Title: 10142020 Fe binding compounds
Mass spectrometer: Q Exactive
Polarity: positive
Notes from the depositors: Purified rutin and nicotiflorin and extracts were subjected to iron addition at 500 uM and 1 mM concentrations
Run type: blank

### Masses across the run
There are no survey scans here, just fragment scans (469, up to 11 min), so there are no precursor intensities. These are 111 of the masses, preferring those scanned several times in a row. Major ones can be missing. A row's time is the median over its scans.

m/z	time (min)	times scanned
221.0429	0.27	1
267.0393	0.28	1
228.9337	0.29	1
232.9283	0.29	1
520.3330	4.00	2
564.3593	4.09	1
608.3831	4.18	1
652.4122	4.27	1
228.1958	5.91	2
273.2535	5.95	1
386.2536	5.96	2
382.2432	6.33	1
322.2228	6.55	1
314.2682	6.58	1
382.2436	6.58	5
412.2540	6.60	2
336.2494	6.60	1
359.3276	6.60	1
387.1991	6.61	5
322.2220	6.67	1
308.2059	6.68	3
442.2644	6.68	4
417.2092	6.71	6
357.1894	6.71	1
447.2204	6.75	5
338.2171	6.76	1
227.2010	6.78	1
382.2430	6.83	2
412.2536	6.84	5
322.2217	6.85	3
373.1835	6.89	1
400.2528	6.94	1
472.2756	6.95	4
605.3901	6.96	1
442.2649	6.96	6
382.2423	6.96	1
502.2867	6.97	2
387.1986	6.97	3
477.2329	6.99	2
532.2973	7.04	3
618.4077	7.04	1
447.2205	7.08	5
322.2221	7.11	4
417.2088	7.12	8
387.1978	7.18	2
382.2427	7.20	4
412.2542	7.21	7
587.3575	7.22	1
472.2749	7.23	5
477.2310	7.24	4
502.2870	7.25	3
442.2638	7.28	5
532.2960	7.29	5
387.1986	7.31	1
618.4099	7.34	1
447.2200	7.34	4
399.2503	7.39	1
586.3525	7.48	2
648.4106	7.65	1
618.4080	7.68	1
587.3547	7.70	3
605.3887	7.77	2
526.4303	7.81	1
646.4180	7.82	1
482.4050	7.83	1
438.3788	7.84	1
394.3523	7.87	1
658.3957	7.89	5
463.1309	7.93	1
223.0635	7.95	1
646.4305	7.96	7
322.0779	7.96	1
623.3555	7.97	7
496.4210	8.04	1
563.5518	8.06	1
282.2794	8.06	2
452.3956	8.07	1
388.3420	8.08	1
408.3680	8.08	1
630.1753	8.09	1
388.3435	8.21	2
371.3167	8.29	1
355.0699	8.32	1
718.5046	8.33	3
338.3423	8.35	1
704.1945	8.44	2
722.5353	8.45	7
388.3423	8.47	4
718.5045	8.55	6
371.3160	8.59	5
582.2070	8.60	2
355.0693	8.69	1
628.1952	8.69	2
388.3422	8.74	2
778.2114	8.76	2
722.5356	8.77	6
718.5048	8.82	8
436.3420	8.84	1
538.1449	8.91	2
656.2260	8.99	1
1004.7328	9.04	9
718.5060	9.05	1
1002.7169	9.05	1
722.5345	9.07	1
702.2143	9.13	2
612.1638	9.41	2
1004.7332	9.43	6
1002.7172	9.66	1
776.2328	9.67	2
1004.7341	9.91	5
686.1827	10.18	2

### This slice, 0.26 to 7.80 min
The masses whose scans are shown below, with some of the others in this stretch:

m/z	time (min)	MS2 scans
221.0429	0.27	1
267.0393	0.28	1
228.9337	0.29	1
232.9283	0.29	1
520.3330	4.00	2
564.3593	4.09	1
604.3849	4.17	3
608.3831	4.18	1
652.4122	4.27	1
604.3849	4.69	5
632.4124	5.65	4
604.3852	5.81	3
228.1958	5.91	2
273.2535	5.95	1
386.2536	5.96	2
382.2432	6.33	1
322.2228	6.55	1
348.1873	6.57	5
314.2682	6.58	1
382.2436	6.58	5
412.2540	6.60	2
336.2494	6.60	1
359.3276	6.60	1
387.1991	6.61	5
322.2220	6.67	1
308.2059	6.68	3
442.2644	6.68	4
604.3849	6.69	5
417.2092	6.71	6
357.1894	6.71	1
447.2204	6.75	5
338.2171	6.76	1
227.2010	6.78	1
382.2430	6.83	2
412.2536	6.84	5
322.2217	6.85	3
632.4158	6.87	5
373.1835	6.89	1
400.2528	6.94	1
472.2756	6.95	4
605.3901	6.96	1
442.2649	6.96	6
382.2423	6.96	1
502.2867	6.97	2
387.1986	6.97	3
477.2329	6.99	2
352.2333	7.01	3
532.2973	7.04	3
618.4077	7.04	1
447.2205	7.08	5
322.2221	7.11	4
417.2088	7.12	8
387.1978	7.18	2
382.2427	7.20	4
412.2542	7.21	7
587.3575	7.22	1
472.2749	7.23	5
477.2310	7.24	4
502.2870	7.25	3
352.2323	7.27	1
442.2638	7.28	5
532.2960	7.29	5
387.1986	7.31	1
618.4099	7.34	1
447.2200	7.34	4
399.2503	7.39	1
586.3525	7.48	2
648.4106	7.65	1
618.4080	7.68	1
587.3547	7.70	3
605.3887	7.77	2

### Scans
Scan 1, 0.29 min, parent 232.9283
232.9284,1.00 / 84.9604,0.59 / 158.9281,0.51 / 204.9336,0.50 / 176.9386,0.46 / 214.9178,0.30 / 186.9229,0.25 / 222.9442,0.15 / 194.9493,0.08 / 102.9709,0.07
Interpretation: Reads as inorganic or metal-containing ion.

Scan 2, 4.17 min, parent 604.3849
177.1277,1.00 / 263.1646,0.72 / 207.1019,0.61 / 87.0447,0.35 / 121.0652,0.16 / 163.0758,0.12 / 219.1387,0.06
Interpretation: Likely Cc1cc(CCC(=O)OCCOCCOCCOC(=O)CCc2cc(C)c(O)c(C(C)(C)C)c2)cc(C(C)(C)C)c1O (C34H50O8, [M+NH4]+). Likely class: Benzene and substituted derivatives.
Candidates for C34H50O8 [M+NH4]+, with the chance of each: Cc1cc(CCC(=O)OCCOCCOCCOC(=O)CCc2cc(C)c(O)c(C(C)(C)C)c2)cc(C(C)(C)C)c1O: 85%; not listed: 15%
Annotated peaks: 263.1646: C16H23O3+; 219.1387: C14H19O2+; 207.1019: C12H15O3+; 177.1277: C12H17O+; 163.0758: C10H11O2+; 121.0652: C8H9O+; 87.0447: C4H7O2+

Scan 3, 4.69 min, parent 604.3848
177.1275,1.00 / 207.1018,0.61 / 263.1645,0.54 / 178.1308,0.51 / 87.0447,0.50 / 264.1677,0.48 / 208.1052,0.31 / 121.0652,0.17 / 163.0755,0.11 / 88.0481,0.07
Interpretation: Likely Cc1cc(CCC(=O)OCCOCCOCCOC(=O)CCc2cc(C)c(O)c(C(C)(C)C)c2)cc(C(C)(C)C)c1O (C34H50O8, [M+NH4]+). Likely class: Benzene and substituted derivatives.
Candidates for C34H50O8 [M+NH4]+, with the chance of each: Cc1cc(CCC(=O)OCCOCCOCCOC(=O)CCc2cc(C)c(O)c(C(C)(C)C)c2)cc(C(C)(C)C)c1O: 85%; not listed: 15%
Annotated peaks: 263.1645: C16H23O3+; 207.1018: C12H15O3+; 177.1275: C12H17O+; 163.0755: C10H11O2+; 121.0652: C8H9O+; 87.0447: C4H7O2+

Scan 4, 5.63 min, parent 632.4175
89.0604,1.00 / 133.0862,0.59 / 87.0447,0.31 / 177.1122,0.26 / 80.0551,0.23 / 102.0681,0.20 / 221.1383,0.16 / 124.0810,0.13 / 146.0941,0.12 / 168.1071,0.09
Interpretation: Fragments with one fitting formula: 89.0604 C4H9O2+, 87.0447 C4H7O2+. Commonly read as 89.0604 (polyethylene glycol unit), though other structures fit. Formula: undetermined. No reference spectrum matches.

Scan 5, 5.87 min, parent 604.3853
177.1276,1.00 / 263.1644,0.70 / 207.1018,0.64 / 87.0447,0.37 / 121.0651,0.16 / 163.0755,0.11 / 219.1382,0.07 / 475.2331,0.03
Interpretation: Likely Cc1cc(CCC(=O)OCCOCCOCCOC(=O)CCc2cc(C)c(O)c(C(C)(C)C)c2)cc(C(C)(C)C)c1O (C34H50O8, [M+NH4]+). Likely class: Benzene and substituted derivatives.
Candidates for C34H50O8 [M+NH4]+, with the chance of each: Cc1cc(CCC(=O)OCCOCCOCCOC(=O)CCc2cc(C)c(O)c(C(C)(C)C)c2)cc(C(C)(C)C)c1O: 85%; not listed: 15%
Annotated peaks: 263.1644: C16H23O3+; 219.1382: C14H19O2+; 207.1018: C12H15O3+; 177.1276: C12H17O+; 163.0755: C10H11O2+; 121.0651: C8H9O+; 87.0447: C4H7O2+

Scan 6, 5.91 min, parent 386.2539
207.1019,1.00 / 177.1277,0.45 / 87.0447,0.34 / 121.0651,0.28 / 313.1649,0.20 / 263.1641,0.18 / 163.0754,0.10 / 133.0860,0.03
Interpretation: Likely Cc1cc(CCC(=O)OCCOCCOCCO)cc(C(C)(C)C)c1O (C20H32O6, [M+NH4]+). Likely class: Benzene and substituted derivatives.
Candidates for C20H32O6 [M+NH4]+, with the chance of each: Cc1cc(CCC(=O)OCCOCCOCCO)cc(C(C)(C)C)c1O: 80%; not listed: 20%
Annotated peaks: 313.1649: C16H25O6+; 207.1019: C12H15O3+; 177.1277: C12H17O+; 163.0754: C10H11O2+; 121.0651: C8H9O+; 87.0447: C4H7O2+

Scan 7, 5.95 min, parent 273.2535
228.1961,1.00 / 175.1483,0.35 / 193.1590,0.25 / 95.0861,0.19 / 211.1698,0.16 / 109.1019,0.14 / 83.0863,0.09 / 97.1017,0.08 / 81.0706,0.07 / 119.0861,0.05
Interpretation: Mass differences fit C2H7N to 228.1961. Fragments with one fitting formula: 97.1017 C7H13+, 83.0863 C6H11+. Candidate ion formulas, none certain: C15H33N2O2+ 0.16. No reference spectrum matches.

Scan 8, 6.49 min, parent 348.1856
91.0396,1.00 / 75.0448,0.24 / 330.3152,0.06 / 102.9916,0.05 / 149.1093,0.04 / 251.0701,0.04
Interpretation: Fragments with one fitting formula: 91.0396 C3H7O3+, 75.0448 C3H7O2+. Formula: undetermined. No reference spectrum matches.

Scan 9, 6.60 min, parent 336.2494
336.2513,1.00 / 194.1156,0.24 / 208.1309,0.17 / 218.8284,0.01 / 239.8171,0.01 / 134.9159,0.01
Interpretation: Ion formula probably C18H35NNaO3+. Another ion of the same compound would help confirm this.
Annotated peaks: 336.2513: C18H35NNaO3+ precursor; 208.1309: C10H19NNaO2+; 194.1156: C9H17NNaO2+

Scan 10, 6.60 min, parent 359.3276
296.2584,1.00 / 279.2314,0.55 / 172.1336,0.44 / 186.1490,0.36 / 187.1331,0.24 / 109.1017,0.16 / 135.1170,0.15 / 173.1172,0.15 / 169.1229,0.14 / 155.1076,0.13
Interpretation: Ion formula probably C20H43N2O3+. This spectrum alone may not be enough to confirm it.
Annotated peaks: 296.2584: C18H34NO2+; 187.1331: C10H19O3+; 186.1490: C10H20NO2+; 173.1172: C9H17O3+; 172.1336: C9H18NO2+; 169.1229: C10H17O2+; 155.1076: C9H15O2+; 135.1170: C10H15+; 109.1017: C8H13+

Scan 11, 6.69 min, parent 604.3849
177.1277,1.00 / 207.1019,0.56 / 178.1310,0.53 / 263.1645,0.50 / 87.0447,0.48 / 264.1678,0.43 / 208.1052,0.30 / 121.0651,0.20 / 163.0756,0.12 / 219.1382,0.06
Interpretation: Likely Cc1cc(CCC(=O)OCCOCCOCCOC(=O)CCc2cc(C)c(O)c(C(C)(C)C)c2)cc(C(C)(C)C)c1O (C34H50O8, [M+NH4]+). Likely class: Benzene and substituted derivatives.
Candidates for C34H50O8 [M+NH4]+, with the chance of each: Cc1cc(CCC(=O)OCCOCCOCCOC(=O)CCc2cc(C)c(O)c(C(C)(C)C)c2)cc(C(C)(C)C)c1O: 85%; not listed: 15%
Annotated peaks: 263.1645: C16H23O3+; 219.1382: C14H19O2+; 207.1019: C12H15O3+; 177.1277: C12H17O+; 163.0756: C10H11O2+; 121.0651: C8H9O+; 87.0447: C4H7O2+

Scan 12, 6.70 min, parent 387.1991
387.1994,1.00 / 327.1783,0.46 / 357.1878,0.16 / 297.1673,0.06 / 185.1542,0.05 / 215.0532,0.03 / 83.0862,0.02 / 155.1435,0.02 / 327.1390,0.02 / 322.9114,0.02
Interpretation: Ion formula probably C17H32NaO8+.
Annotated peaks: 387.1994: C17H32NaO8+ precursor; 327.1783: C15H28NaO6+; 297.1673: C14H26NaO5+; 215.0532: C7H12NaO6+; 185.1542: C11H21O2+; 155.1435: C10H19O+; 83.0862: C6H11+

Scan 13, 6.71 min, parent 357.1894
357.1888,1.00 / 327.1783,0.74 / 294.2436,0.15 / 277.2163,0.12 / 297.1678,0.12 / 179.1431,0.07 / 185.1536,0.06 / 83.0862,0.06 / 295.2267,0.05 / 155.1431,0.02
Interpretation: Ion formula probably C16H30NaO7+.
Annotated peaks: 357.1888: C16H30NaO7+ precursor; 327.1783: C15H28NaO6+; 297.1678: C14H26NaO5+; 185.1536: C11H21O2+; 179.1431: C12H19O+; 83.0862: C6H11+

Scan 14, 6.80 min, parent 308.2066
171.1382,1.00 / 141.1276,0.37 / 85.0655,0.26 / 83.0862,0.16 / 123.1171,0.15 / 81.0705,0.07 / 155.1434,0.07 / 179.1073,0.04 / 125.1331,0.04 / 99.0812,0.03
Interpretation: C14H30NO6+; most likely C14H26O6 as [M+NH4]+. No structure assigned.
Annotated peaks: 179.1073: C11H15O2+; 171.1382: C10H19O2+; 155.1434: C10H19O+; 141.1276: C9H17O+; 125.1331: C9H17+; 123.1171: C9H15+; 85.0655: C5H9O+; 83.0862: C6H11+; 81.0705: C6H9+

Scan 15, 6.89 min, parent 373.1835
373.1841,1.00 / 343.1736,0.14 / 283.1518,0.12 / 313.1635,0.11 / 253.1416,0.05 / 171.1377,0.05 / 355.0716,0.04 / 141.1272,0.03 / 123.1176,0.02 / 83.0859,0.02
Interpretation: C16H30NaO8+; most likely C16H30O8 as [M+Na]+. No structure assigned.
Annotated peaks: 373.1841: C16H30NaO8+ precursor; 343.1736: C15H28NaO7+; 313.1635: C14H26NaO6+; 283.1518: C13H24NaO5+; 253.1416: C12H22NaO4+; 141.1272: C9H17O+; 123.1176: C9H15+; 83.0859: C6H11+

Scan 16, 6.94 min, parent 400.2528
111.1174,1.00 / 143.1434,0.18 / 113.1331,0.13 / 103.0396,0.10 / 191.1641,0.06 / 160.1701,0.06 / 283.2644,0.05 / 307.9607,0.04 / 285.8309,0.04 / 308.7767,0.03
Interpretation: Candidate ion formulas, none certain: C21H38NO4S+ 0.70. If right, neutral C21H37NO4S, [M+H]+. Assuming C21H38NO4S+: fragment formulas: 283.2644 C18H35O2+, 191.1641 C10H23O3+, 160.1701 C9H22NO+, 143.1434 C9H19O+, 113.1331 C8H17+, 111.1174 C8H15+, 103.0396 C4H7O3+. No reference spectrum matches.

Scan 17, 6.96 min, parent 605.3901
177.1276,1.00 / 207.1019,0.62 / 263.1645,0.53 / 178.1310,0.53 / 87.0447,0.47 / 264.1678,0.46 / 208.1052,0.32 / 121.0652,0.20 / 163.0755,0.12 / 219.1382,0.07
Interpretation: [M+NH4]+ of C34H50O8; best candidate, uncertain: Cc1cc(CCC(=O)OCCOCCOCCOC(=O)CCc2cc(C)c(O)c(C(C)(C)C)c2)cc(C(C)(C)C)c1O. The selected precursor is its M+1 isotope peak.

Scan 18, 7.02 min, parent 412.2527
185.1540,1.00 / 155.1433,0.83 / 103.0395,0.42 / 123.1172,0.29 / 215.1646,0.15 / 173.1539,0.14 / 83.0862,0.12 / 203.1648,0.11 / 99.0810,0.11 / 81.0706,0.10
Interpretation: C18H38NO9+; most likely C18H34O9 as [M+NH4]+. No structure assigned.
Annotated peaks: 215.1646: C12H23O3+; 203.1648: C11H23O3+; 185.1540: C11H21O2+; 173.1539: C10H21O2+; 155.1433: C10H19O+; 123.1172: C9H15+; 103.0395: C4H7O3+; 99.0810: C6H11O+; 83.0862: C6H11+; 81.0706: C6H9+

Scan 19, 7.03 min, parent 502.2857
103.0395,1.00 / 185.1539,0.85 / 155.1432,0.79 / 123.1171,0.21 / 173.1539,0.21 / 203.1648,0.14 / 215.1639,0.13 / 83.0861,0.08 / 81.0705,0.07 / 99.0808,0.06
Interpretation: C21H44NO12+; most likely C21H40O12 as [M+NH4]+. No structure assigned.
Annotated peaks: 215.1639: C12H23O3+; 203.1648: C11H23O3+; 185.1539: C11H21O2+; 173.1539: C10H21O2+; 155.1432: C10H19O+; 123.1171: C9H15+; 103.0395: C4H7O3+; 99.0808: C6H11O+; 83.0861: C6H11+; 81.0705: C6H9+

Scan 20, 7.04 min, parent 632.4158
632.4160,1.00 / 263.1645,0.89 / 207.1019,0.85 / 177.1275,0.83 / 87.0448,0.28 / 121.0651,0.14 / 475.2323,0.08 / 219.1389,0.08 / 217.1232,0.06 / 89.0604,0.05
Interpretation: C36H58NO8+; most likely C36H54O8 as [M+NH4]+. No structure assigned.
Candidates for C36H54O8 [M+NH4]+, with the chance of each: Cc1cc(CCC(=O)OCCOCCCCOCCOC(=O)CCc2cc(C)c(O)c(C(C)(C)C)c2)cc(C(C)(C)C)c1O (in silico): 16%; not listed: 84%
Annotated peaks: 632.4160: C36H58NO8+ precursor; 475.2323: C26H35O8+; 263.1645: C16H23O3+; 219.1389: C14H19O2+; 217.1232: C14H17O2+; 207.1019: C12H15O3+; 177.1275: C12H17O+; 121.0651: C8H9O+; 87.0448: C4H7O2+

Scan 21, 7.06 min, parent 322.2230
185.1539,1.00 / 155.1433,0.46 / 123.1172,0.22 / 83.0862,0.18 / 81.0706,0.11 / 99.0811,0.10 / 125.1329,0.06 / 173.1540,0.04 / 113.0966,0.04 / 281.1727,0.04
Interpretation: C15H32NO6+; most likely C15H28O6 as [M+NH4]+. No structure assigned.
Candidates for C15H28O6 [M+NH4]+, with the chance of each: 9-(acetyloxymethoxy)nonoxymethyl acetate, CC(=O)OCOCCCCCCCCCOCOC(C)=O: 16%; not listed: 84%
Annotated peaks: 185.1539: C11H21O2+; 173.1540: C10H21O2+; 155.1433: C10H19O+; 125.1329: C9H17+; 123.1172: C9H15+; 99.0811: C6H11O+; 83.0862: C6H11+; 81.0706: C6H9+

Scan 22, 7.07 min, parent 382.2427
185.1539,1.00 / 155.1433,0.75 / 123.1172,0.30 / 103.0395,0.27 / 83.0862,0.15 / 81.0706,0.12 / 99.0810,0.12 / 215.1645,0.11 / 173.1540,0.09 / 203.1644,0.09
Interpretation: C17H36NO8+; most likely C17H32O8 as [M+NH4]+. No structure assigned.
Annotated peaks: 215.1645: C12H23O3+; 203.1644: C11H23O3+; 185.1539: C11H21O2+; 173.1540: C10H21O2+; 155.1433: C10H19O+; 123.1172: C9H15+; 103.0395: C4H7O3+; 99.0810: C6H11O+; 83.0862: C6H11+; 81.0706: C6H9+

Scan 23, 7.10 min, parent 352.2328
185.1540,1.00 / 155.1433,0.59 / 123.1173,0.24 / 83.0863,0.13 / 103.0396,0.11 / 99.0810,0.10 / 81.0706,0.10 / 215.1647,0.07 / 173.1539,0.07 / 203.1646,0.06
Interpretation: C16H34NO7+; most likely C16H30O7 as [M+NH4]+. No structure assigned. Likely class: Carboxylic acids and derivatives.
Annotated peaks: 215.1647: C12H23O3+; 203.1646: C11H23O3+; 185.1540: C11H21O2+; 173.1539: C10H21O2+; 155.1433: C10H19O+; 123.1173: C9H15+; 103.0396: C4H7O3+; 99.0810: C6H11O+; 83.0863: C6H11+; 81.0706: C6H9+

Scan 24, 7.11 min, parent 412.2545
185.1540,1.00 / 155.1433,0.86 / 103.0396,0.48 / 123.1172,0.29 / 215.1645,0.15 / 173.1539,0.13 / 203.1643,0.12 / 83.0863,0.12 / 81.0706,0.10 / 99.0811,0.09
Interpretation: C18H38NO9+; most likely C18H34O9 as [M+NH4]+. No structure assigned.
Annotated peaks: 215.1645: C12H23O3+; 203.1643: C11H23O3+; 185.1540: C11H21O2+; 173.1539: C10H21O2+; 155.1433: C10H19O+; 123.1172: C9H15+; 103.0396: C4H7O3+; 99.0811: C6H11O+; 83.0863: C6H11+; 81.0706: C6H9+

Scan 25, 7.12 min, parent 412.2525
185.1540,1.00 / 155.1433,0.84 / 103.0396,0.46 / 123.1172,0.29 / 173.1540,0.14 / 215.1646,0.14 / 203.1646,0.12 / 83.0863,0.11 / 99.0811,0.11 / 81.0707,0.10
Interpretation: C18H38NO9+; most likely C18H34O9 as [M+NH4]+. No structure assigned.
Annotated peaks: 215.1646: C12H23O3+; 203.1646: C11H23O3+; 185.1540: C11H21O2+; 173.1540: C10H21O2+; 155.1433: C10H19O+; 123.1172: C9H15+; 103.0396: C4H7O3+; 99.0811: C6H11O+; 83.0863: C6H11+; 81.0707: C6H9+

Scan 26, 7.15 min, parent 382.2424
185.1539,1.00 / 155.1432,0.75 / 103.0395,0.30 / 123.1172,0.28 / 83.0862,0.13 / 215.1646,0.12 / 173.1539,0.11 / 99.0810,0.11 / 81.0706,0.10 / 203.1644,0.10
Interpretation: C17H36NO8+; most likely C17H32O8 as [M+NH4]+. No structure assigned.
Annotated peaks: 215.1646: C12H23O3+; 203.1644: C11H23O3+; 185.1539: C11H21O2+; 173.1539: C10H21O2+; 155.1432: C10H19O+; 123.1172: C9H15+; 103.0395: C4H7O3+; 99.0810: C6H11O+; 83.0862: C6H11+; 81.0706: C6H9+

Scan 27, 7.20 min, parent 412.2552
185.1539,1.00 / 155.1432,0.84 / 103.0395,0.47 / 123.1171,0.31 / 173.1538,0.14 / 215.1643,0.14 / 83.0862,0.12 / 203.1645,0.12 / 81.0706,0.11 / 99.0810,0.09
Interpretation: C18H38NO9+; most likely C18H34O9 as [M+NH4]+. No structure assigned.
Annotated peaks: 215.1643: C12H23O3+; 203.1645: C11H23O3+; 185.1539: C11H21O2+; 173.1538: C10H21O2+; 155.1432: C10H19O+; 123.1171: C9H15+; 103.0395: C4H7O3+; 99.0810: C6H11O+; 83.0862: C6H11+; 81.0706: C6H9+

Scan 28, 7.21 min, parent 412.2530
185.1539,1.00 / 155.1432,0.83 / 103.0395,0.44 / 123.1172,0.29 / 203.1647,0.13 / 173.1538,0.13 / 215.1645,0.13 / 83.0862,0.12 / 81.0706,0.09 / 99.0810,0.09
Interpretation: C18H38NO9+; most likely C18H34O9 as [M+NH4]+. No structure assigned.
Annotated peaks: 215.1645: C12H23O3+; 203.1647: C11H23O3+; 185.1539: C11H21O2+; 173.1538: C10H21O2+; 155.1432: C10H19O+; 123.1172: C9H15+; 103.0395: C4H7O3+; 99.0810: C6H11O+; 83.0862: C6H11+; 81.0706: C6H9+

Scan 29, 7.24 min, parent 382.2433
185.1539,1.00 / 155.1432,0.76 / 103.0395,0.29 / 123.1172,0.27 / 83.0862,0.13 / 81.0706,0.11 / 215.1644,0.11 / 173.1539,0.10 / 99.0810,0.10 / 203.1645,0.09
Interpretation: C17H36NO8+; most likely C17H32O8 as [M+NH4]+. No structure assigned.
Annotated peaks: 215.1644: C12H23O3+; 203.1645: C11H23O3+; 185.1539: C11H21O2+; 173.1539: C10H21O2+; 155.1432: C10H19O+; 123.1172: C9H15+; 103.0395: C4H7O3+; 99.0810: C6H11O+; 83.0862: C6H11+; 81.0706: C6H9+

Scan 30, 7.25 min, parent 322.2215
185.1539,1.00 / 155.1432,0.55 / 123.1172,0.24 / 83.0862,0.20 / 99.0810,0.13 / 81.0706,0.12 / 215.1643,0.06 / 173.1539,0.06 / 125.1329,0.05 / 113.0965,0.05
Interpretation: C15H32NO6+; most likely C15H28O6 as [M+NH4]+. No structure assigned.
Candidates for C15H28O6 [M+NH4]+, with the chance of each: 9-(acetyloxymethoxy)nonoxymethyl acetate, CC(=O)OCOCCCCCCCCCOCOC(C)=O: 16%; not listed: 84%
Annotated peaks: 215.1643: C12H23O3+; 185.1539: C11H21O2+; 173.1539: C10H21O2+; 155.1432: C10H19O+; 125.1329: C9H17+; 123.1172: C9H15+; 113.0965: C7H13O+; 99.0810: C6H11O+; 83.0862: C6H11+; 81.0706: C6H9+

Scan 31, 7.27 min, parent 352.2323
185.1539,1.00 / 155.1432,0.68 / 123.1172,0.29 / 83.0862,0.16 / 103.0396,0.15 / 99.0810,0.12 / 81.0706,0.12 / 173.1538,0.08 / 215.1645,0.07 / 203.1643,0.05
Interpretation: C16H34NO7+; most likely C16H30O7 as [M+NH4]+. No structure assigned. Likely class: Carboxylic acids and derivatives.
Annotated peaks: 215.1645: C12H23O3+; 203.1643: C11H23O3+; 185.1539: C11H21O2+; 173.1538: C10H21O2+; 155.1432: C10H19O+; 123.1172: C9H15+; 103.0396: C4H7O3+; 99.0810: C6H11O+; 83.0862: C6H11+; 81.0706: C6H9+

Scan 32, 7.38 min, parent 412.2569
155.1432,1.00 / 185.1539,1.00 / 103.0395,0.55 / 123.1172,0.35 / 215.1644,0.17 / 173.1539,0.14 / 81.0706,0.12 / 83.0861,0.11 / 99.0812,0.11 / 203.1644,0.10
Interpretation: C18H38NO9+; most likely C18H34O9 as [M+NH4]+. No structure assigned.
Annotated peaks: 215.1644: C12H23O3+; 203.1644: C11H23O3+; 185.1539: C11H21O2+; 173.1539: C10H21O2+; 155.1432: C10H19O+; 123.1172: C9H15+; 103.0395: C4H7O3+; 99.0812: C6H11O+; 83.0861: C6H11+; 81.0706: C6H9+

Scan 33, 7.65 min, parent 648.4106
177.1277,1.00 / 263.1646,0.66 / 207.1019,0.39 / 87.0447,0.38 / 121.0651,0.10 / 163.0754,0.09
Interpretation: [M+NH4]+ of C36H54O9; best candidate, uncertain: Cc1cc(CCC(=O)OCCOCCOCCOCCOC(=O)CCc2cc(C)c(O)c(C(C)(C)C)c2)cc(C(C)(C)C)c1O. Likely class: Benzene and substituted derivatives.
Candidates for C36H54O9 [M+NH4]+, with the chance of each: Cc1cc(CCC(=O)OCCOCCOCCOCCOC(=O)CCc2cc(C)c(O)c(C(C)(C)C)c2)cc(C(C)(C)C)c1O: 64%; not listed: 36%
Annotated peaks: 263.1646: C16H23O3+; 207.1019: C12H15O3+; 177.1277: C12H17O+; 163.0754: C10H11O2+; 121.0651: C8H9O+; 87.0447: C4H7O2+

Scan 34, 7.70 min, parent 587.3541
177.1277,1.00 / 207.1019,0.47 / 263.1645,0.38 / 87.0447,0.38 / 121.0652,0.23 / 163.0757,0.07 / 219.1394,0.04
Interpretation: C34H50O8, seen as [M+H]+; assigned to Cc1cc(CCC(=O)OCCOCCOCCOC(=O)CCc2cc(C)c(O)c(C(C)(C)C)c2)cc(C(C)(C)C)c1O. Likely class: Benzene and substituted derivatives.
Candidates for C34H50O8 [M+H]+, with the chance of each: Cc1cc(CCC(=O)OCCOCCOCCOC(=O)CCc2cc(C)c(O)c(C(C)(C)C)c2)cc(C(C)(C)C)c1O: 92%; not listed: 8%
Annotated peaks: 263.1645: C16H23O3+; 207.1019: C12H15O3+; 177.1277: C12H17O+; 163.0757: C10H11O2+; 121.0652: C8H9O+; 87.0447: C4H7O2+

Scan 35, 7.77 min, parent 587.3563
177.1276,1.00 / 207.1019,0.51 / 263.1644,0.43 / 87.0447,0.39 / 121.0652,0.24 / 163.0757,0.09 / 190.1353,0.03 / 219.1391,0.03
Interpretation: Level 2: C34H50O8 | [M+H]+ | Cc1cc(CCC(=O)OCCOCCOCCOC(=O)CCc2cc(C)c(O)c(C(C)(C)C)c2)cc(C(C)(C)C)c1O.
Annotated peaks: 263.1644: C16H23O3+; 219.1391: C14H19O2+; 207.1019: C12H15O3+; 177.1276: C12H17O+; 163.0757: C10H11O2+; 121.0652: C8H9O+; 87.0447: C4H7O2+

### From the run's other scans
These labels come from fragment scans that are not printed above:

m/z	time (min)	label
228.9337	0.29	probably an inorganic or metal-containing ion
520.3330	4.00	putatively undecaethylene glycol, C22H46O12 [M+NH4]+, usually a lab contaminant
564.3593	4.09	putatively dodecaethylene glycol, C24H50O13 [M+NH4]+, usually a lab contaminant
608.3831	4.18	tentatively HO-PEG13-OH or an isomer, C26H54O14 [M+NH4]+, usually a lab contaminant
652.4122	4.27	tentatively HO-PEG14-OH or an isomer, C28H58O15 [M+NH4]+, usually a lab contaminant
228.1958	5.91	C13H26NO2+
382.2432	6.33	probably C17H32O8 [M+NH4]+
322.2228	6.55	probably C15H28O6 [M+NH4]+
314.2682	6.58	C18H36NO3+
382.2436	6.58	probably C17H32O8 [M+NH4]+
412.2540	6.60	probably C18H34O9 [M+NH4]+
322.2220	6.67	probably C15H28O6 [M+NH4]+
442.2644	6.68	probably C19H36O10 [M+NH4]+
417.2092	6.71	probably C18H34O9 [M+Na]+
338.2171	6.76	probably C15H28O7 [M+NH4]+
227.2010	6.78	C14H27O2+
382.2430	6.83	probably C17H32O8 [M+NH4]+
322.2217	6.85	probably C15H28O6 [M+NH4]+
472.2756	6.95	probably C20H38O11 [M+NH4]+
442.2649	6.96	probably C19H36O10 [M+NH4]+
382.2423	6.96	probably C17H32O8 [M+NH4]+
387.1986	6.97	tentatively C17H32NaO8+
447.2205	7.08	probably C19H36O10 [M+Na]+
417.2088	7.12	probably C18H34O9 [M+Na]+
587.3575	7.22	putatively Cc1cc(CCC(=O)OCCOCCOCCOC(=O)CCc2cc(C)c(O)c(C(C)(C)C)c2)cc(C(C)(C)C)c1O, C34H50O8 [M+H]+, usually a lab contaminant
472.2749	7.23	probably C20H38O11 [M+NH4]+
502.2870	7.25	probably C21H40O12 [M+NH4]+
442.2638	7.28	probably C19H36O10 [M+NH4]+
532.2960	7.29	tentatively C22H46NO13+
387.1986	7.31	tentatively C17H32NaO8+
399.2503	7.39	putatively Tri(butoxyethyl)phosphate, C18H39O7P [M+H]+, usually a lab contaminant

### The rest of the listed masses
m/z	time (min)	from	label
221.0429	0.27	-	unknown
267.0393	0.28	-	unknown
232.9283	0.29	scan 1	probably an inorganic or metal-containing ion
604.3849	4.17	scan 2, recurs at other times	likely Cc1cc(CCC(=O)OCCOCCOCCOC(=O)CCc2cc(C)c(O)c(C(C)(C)C)c2)cc(C(C)(C)C)c1O, C34H50O8 [M+NH4]+, usually a lab contaminant (perhaps background, or a peak's tail)
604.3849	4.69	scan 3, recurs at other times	likely Cc1cc(CCC(=O)OCCOCCOCCOC(=O)CCc2cc(C)c(O)c(C(C)(C)C)c2)cc(C(C)(C)C)c1O, C34H50O8 [M+NH4]+, usually a lab contaminant (perhaps background, or a peak's tail)
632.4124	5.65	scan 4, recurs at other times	unknown (perhaps background, or a peak's tail)
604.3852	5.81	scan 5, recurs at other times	likely Cc1cc(CCC(=O)OCCOCCOCCOC(=O)CCc2cc(C)c(O)c(C(C)(C)C)c2)cc(C(C)(C)C)c1O, C34H50O8 [M+NH4]+, usually a lab contaminant (perhaps background, or a peak's tail)
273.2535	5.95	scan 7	unknown
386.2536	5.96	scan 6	likely Cc1cc(CCC(=O)OCCOCCOCCO)cc(C(C)(C)C)c1O, C20H32O6 [M+NH4]+, usually a lab contaminant
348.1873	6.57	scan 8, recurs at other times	unknown (perhaps background, or a peak's tail)
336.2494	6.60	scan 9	tentatively C18H35NNaO3+
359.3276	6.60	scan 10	tentatively C20H43N2O3+
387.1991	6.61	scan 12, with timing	probably [M+Na]+ of the molecule that gives 382.2436 (C17H32O8)
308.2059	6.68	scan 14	probably C14H26O6 [M+NH4]+
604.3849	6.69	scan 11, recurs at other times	likely Cc1cc(CCC(=O)OCCOCCOCCOC(=O)CCc2cc(C)c(O)c(C(C)(C)C)c2)cc(C(C)(C)C)c1O, C34H50O8 [M+NH4]+, usually a lab contaminant (perhaps background, or a peak's tail)
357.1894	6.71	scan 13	tentatively C16H30NaO7+
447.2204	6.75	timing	probably [M+Na]+ of the molecule that gives 442.2644 (C19H36O10)
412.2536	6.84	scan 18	probably C18H34O9 [M+NH4]+
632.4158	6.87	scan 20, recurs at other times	probably C36H54O8 [M+NH4]+ (perhaps background, or a peak's tail)
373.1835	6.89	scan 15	probably C16H30O8 [M+Na]+
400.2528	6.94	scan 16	unknown
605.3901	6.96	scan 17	perhaps an isotope peak of C34H54NO8+
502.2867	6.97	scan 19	probably C21H40O12 [M+NH4]+
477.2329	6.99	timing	probably [M+Na]+ of the molecule that gives 472.2756 (C20H38O11)
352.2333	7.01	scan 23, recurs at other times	probably C16H30O7 [M+NH4]+ (perhaps background, or a peak's tail)
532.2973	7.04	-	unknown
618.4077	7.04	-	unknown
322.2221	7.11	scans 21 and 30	probably C15H28O6 [M+NH4]+
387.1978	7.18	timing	probably [M+Na]+ of the molecule that gives 382.2427 (C17H32O8)
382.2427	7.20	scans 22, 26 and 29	probably C17H32O8 [M+NH4]+
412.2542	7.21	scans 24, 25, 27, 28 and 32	probably C18H34O9 [M+NH4]+
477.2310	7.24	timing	probably [M+Na]+ of the molecule that gives 472.2749 (C20H38O11)
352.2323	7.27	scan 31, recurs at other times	probably C16H30O7 [M+NH4]+ (perhaps background, or a peak's tail)
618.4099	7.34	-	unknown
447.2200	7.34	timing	probably [M+Na]+ of the molecule that gives 442.2638 (C19H36O10)
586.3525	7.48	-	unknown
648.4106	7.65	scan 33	tentatively Cc1cc(CCC(=O)OCCOCCOCCOCCOC(=O)CCc2cc(C)c(O)c(C(C)(C)C)c2)cc(C(C)(C)C)c1O, C36H54O9 [M+NH4]+, usually a lab contaminant
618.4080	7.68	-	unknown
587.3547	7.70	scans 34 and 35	Cc1cc(CCC(=O)OCCOCCOCCOC(=O)CCc2cc(C)c(O)c(C(C)(C)C)c2)cc(C(C)(C)C)c1O, C34H50O8 [M+H]+, usually a lab contaminant
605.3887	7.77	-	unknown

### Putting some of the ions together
- At 6.58 min, 2 masses probably come from one molecule, C17H32O8: 382.2436 [M+NH4]+ and 387.1991 [M+Na]+.
- At 6.68 min, 2 masses probably come from one molecule, C19H36O10: 442.2644 [M+NH4]+ and 447.2204 [M+Na]+.
- At 6.95 min, 2 masses probably come from one molecule, C20H38O11: 472.2756 [M+NH4]+ and 477.2329 [M+Na]+.
- At 7.20 min, 2 masses probably come from one molecule, C17H32O8: 382.2427 [M+NH4]+ and 387.1978 [M+Na]+.
- At 7.23 min, 2 masses probably come from one molecule, C20H38O11: 472.2749 [M+NH4]+ and 477.2310 [M+Na]+.
- At 7.28 min, 2 masses probably come from one molecule, C19H36O10: 442.2638 [M+NH4]+ and 447.2200 [M+Na]+.